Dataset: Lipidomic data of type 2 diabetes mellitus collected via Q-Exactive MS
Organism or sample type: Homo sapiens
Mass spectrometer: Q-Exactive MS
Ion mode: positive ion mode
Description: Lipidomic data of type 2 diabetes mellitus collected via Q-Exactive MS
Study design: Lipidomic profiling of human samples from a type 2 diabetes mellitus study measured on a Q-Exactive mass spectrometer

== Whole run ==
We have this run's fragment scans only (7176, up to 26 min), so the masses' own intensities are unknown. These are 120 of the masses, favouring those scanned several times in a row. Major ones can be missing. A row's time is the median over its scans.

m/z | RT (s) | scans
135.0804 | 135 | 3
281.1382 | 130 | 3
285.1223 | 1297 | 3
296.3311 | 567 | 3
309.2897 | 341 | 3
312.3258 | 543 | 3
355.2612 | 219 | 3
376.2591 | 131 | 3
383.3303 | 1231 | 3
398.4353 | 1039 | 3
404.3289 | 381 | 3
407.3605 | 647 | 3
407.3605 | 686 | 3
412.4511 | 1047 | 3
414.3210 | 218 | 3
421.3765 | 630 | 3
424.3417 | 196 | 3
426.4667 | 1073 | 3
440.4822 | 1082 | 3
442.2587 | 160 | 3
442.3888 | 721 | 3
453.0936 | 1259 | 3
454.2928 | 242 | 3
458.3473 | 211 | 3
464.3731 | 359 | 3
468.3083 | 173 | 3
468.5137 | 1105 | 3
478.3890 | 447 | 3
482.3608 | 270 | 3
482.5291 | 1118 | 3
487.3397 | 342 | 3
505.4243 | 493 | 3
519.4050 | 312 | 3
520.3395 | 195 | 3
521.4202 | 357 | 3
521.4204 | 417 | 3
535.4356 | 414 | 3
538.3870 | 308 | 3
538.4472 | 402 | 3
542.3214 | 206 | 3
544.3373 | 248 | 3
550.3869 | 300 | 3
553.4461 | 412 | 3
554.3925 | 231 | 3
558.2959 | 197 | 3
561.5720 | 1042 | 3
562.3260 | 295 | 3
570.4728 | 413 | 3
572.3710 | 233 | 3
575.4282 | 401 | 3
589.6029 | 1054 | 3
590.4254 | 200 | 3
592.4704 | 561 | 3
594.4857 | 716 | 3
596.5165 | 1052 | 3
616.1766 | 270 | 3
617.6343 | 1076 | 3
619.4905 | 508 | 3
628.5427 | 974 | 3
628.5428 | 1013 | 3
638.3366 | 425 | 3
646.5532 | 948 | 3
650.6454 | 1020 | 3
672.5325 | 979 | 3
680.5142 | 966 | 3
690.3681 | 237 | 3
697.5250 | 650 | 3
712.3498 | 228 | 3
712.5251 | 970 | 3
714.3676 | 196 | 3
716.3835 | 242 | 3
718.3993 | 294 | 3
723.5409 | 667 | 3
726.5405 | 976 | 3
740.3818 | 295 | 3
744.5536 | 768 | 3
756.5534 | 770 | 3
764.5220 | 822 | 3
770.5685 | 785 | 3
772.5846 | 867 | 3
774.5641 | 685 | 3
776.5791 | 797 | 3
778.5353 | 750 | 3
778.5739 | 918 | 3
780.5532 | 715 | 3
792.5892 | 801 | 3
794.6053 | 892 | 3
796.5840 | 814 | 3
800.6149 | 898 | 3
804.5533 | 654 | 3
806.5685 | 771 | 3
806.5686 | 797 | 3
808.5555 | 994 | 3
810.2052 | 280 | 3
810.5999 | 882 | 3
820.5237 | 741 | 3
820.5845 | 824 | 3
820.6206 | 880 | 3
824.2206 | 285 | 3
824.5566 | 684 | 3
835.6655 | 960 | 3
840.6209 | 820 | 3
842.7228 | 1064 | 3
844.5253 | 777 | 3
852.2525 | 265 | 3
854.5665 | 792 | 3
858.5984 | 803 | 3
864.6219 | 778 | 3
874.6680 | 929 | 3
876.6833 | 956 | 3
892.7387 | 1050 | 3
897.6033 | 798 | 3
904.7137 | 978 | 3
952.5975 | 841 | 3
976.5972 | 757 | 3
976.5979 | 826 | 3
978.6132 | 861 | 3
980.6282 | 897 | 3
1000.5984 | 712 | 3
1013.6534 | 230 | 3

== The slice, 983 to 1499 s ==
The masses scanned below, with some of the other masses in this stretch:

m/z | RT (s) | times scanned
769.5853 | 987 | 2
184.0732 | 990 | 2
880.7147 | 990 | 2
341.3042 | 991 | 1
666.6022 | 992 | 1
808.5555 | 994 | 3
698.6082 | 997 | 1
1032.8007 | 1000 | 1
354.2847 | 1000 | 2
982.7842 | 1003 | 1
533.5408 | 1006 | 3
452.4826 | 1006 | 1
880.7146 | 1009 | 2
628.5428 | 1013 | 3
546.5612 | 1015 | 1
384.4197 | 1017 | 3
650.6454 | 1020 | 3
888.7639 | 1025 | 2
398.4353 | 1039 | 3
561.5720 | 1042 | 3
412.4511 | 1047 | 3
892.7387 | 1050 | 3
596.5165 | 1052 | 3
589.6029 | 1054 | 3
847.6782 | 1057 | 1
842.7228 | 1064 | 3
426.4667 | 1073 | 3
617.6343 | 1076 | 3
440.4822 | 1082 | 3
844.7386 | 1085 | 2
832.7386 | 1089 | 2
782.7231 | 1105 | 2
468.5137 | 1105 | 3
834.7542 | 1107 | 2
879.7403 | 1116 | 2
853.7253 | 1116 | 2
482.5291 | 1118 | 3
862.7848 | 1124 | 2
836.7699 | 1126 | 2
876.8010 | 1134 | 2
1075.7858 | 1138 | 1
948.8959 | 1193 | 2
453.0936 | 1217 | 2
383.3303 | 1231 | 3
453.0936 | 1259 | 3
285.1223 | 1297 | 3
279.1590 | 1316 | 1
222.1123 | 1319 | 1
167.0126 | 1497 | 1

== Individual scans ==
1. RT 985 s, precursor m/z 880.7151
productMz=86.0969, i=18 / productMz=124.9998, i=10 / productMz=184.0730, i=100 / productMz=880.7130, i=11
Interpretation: [M+H]+ of PC O-44:4, C52H98NO7P (rule-based lipid annotation). Only the total of carbons and double bonds is known.
Peak assignments:
  86.0969 = C5H12N+
  124.9998 = C2H6O4P+
  184.0730 = C5H15NO4P+
  880.7130 = C52H99NO7P+ (precursor)

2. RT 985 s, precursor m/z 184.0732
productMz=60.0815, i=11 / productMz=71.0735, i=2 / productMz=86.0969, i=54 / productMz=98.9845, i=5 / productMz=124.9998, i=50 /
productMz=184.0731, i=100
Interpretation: The ion is C5H15NO4P+. Confidence 1.00.
Peak assignments:
  60.0815 = C3H10N+
  86.0969 = C5H12N+ loss of H3PO4
  98.9845 = H4O4P+ loss of C5H11N
  124.9998 = C2H6O4P+ loss of C3H9N
  184.0731 = C5H15NO4P+ (precursor)

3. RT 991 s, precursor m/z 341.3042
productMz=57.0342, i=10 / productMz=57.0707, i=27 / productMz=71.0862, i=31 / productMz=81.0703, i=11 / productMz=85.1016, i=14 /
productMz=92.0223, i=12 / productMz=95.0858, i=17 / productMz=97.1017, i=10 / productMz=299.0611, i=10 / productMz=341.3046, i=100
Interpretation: Likely the lipid MG 18:0 (C21H42O4, [M+H-H2O]+). Confidence 0.90.
Peak assignments:
  57.0342 = C3H5O+
  57.0707 = C4H9+
  71.0862 = C5H11+
  81.0703 = C6H9+
  85.1016 = C6H13+
  95.0858 = C7H11+
  97.1017 = C7H13+
  341.3046 = C21H41O3+ (precursor)

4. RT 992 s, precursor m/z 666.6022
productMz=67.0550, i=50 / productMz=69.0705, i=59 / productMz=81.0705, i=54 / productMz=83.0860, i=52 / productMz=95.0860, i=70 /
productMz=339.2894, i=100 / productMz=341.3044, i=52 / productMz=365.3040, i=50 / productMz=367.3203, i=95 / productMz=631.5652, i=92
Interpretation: diacylglycerol; DG 38:2; C41H76O5; [M+NH4]+. Sum composition; the individual chains are not resolved.
Peak assignments:
  67.0550 = C5H7+
  69.0705 = C5H9+
  81.0705 = C6H9+
  83.0860 = C6H11+
  95.0860 = C7H11+
  339.2894 = C21H39O3+

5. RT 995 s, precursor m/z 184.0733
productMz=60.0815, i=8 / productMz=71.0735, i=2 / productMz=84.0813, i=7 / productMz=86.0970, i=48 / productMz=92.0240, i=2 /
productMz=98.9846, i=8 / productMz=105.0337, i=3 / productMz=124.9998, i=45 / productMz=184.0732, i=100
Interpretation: The ion is C5H15NO4P+. Confidence 1.00.
Peak assignments:
  60.0815 = C3H10N+
  84.0813 = C5H10N+
  86.0970 = C5H12N+ loss of H3PO4
  98.9846 = H4O4P+ loss of C5H11N
  124.9998 = C2H6O4P+ loss of C3H9N
  184.0732 = C5H15NO4P+ (precursor)

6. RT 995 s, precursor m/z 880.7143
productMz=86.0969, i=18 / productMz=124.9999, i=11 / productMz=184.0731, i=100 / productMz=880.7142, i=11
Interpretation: ether phosphatidylcholine; PC O-44:4; C52H98NO7P; [M+H]+.
Peak assignments:
  86.0969 = C5H12N+
  124.9999 = C2H6O4P+
  184.0731 = C5H15NO4P+
  880.7142 = C52H99NO7P+ (precursor)

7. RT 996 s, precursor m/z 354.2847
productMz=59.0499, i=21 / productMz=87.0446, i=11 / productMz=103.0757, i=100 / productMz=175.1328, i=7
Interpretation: C17H40NO6+; most likely C17H36O6 as [M+NH4]+. No structure assigned. Confidence 0.95. Class: Organooxygen compounds.
Chance of each structure for C17H36O6 [M+NH4]+:
  0.42 CCCCOCCOCCOCOCCOCCOCCCC
  0.58 other
Peak assignments:
  59.0499 = C3H7O+
  87.0446 = C4H7O2+
  103.0757 = C5H11O2+
  175.1328 = C9H19O3+

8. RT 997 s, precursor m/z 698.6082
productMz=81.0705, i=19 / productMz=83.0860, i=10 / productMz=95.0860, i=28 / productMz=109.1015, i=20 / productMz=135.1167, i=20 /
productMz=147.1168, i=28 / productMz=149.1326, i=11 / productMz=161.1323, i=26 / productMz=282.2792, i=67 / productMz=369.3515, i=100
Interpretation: The ion is C45H80NO4+. Confidence 0.91. Class: Steroids and steroid derivatives.
Peak assignments:
  81.0705 = C6H9+
  83.0860 = C6H11+
  95.0860 = C7H11+
  109.1015 = C8H13+
  135.1167 = C10H15+
  147.1168 = C11H15+
  149.1326 = C11H17+
  161.1323 = C12H17+
  282.2792 = C18H36NO+
  369.3515 = C27H45+

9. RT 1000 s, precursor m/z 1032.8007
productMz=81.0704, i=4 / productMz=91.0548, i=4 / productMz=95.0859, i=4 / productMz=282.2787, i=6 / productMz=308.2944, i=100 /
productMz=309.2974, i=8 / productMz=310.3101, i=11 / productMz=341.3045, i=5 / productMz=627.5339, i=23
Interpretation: Ion formula probably C61H111NO9P+.

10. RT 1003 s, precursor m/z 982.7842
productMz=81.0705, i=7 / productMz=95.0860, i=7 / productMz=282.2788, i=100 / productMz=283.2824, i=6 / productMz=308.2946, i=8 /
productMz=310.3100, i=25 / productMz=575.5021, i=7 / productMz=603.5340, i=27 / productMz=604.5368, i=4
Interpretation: Ion formula probably C57H109NO9P+.

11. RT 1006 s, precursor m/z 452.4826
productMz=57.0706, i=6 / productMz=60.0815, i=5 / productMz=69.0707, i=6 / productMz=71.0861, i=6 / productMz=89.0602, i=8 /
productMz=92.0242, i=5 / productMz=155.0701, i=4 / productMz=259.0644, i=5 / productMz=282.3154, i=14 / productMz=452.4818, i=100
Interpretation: The ion is C30H62NO+. Confidence 0.92.
Peak assignments:
  57.0706 = C4H9+
  60.0815 = C3H10N+
  69.0707 = C5H9+
  71.0861 = C5H11+
  282.3154 = C19H40N+
  452.4818 = C30H62NO+ (precursor)

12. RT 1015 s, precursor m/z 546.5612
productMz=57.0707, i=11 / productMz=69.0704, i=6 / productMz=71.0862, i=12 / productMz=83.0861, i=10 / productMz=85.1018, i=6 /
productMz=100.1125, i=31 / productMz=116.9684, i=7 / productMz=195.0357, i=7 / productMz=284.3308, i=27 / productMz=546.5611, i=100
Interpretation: C37H72NO+; most likely C37H71NO as [M+H]+. No structure assigned. Confidence 0.91.
Peak assignments:
  57.0707 = C4H9+
  69.0704 = C5H9+
  71.0862 = C5H11+
  83.0861 = C6H11+
  85.1018 = C6H13+
  100.1125 = C6H14N+
  546.5611 = C37H72NO+ (precursor)

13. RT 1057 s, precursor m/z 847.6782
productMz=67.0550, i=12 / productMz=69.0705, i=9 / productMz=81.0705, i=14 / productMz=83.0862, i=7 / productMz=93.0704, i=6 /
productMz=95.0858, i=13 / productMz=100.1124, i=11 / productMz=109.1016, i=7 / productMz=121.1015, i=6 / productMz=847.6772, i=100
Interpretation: Ion formula probably C53H92NaO6+.
Peak assignments:
  67.0550 = C5H7+
  69.0705 = C5H9+
  81.0705 = C6H9+
  83.0862 = C6H11+
  93.0704 = C7H9+
  95.0858 = C7H11+
  109.1016 = C8H13+
  121.1015 = C9H13+
  847.6772 = C53H92NaO6+ (precursor)

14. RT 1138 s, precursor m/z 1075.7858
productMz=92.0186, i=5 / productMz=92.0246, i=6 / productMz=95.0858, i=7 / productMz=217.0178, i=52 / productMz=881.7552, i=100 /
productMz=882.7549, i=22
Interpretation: Fragments with one fitting formula: 95.0858 C7H11+, 92.0246 C4H2N3+. No confident formula. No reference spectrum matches.

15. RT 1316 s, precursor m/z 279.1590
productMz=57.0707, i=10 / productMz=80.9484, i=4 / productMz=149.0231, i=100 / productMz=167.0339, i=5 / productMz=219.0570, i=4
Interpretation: Tentatively MEHP, CCCCC(CC)COC(=O)c1ccccc1C(=O)O or a related isomer (C16H22O4, [M+H]+). Confidence 0.65. Class: Benzene and substituted derivatives.
Chance of each structure for C16H22O4 [M+H]+:
  0.33 MEHP, CCCCC(CC)COC(=O)c1ccccc1C(=O)O
  0.04 Octyl hydrogen phthalate, CCCCCCCCOC(=O)c1ccccc1C(=O)O
  0.63 other
Peak assignments:
  57.0707 = C4H9+
  149.0231 = C8H5O3+
  167.0339 = C8H7O4+

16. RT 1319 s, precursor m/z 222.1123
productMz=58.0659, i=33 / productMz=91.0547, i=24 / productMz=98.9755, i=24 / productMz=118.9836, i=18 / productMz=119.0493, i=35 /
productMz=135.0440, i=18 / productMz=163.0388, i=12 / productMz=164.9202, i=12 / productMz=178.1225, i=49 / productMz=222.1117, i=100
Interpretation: The ion is C12H16NO3+. Confidence 1.00.
Peak assignments:
  58.0659 = C3H8N+
  91.0547 = C7H7+
  119.0493 = C8H7O+
  135.0440 = C8H7O2+ loss of C4H9NO
  163.0388 = C9H7O3+ loss of C3H9N
  178.1225 = C11H16NO+ loss of CO2
  222.1117 = C12H16NO3+ (precursor)

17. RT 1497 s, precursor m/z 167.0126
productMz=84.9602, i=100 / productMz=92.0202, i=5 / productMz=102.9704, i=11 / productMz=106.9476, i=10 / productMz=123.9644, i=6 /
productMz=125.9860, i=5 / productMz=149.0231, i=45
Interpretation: Likely inorganic or metal-containing ion. Confidence 0.80.

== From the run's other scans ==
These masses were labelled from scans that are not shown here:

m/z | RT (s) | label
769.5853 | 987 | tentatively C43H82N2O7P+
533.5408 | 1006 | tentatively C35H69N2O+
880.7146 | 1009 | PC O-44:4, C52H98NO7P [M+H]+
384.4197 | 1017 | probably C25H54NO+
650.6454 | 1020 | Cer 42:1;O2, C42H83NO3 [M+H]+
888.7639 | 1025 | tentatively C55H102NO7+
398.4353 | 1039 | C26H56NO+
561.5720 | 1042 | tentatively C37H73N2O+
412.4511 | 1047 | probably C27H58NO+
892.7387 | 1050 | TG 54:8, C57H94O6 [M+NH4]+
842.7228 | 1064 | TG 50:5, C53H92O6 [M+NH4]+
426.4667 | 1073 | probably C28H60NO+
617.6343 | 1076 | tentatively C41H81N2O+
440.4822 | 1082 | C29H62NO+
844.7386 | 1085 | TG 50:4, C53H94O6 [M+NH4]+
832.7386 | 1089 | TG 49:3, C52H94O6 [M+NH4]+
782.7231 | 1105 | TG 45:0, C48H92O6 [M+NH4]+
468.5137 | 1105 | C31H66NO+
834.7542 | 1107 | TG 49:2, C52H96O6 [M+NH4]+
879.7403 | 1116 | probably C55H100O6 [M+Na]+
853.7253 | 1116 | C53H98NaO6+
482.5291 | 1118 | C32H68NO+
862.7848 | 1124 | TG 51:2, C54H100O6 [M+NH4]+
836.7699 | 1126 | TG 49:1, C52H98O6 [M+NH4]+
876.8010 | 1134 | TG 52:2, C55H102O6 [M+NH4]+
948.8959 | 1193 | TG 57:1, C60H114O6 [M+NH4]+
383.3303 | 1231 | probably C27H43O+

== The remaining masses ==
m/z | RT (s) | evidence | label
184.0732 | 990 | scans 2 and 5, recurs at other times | C5H15NO4P+ (perhaps background, or a peak's tail)
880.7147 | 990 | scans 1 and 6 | PC O-44:4, C52H98NO7P [M+H]+
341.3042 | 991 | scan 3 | likely MG 18:0, C21H42O4 [M+H-H2O]+
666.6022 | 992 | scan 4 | DG 38:2, C41H76O5 [M+NH4]+
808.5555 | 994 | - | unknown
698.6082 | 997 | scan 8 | C45H80NO4+
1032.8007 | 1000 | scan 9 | tentatively C61H111NO9P+
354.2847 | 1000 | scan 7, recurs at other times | probably C17H36O6 [M+NH4]+ (perhaps background, or a peak's tail)
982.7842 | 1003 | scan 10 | tentatively C57H109NO9P+
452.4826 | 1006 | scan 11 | C30H62NO+
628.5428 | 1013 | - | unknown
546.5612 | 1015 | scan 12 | probably C37H71NO [M+H]+
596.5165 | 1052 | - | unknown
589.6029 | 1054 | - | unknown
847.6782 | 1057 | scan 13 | tentatively C53H92NaO6+
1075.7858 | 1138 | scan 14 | unknown
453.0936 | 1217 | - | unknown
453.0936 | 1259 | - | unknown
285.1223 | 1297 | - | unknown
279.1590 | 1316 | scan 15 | tentatively MEHP or an isomer, C16H22O4 [M+H]+, usually a lab contaminant
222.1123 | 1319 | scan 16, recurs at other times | C12H16NO3+ (perhaps background, or a peak's tail)
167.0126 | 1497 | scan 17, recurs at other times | probably an inorganic or metal-containing ion (perhaps background, or a peak's tail)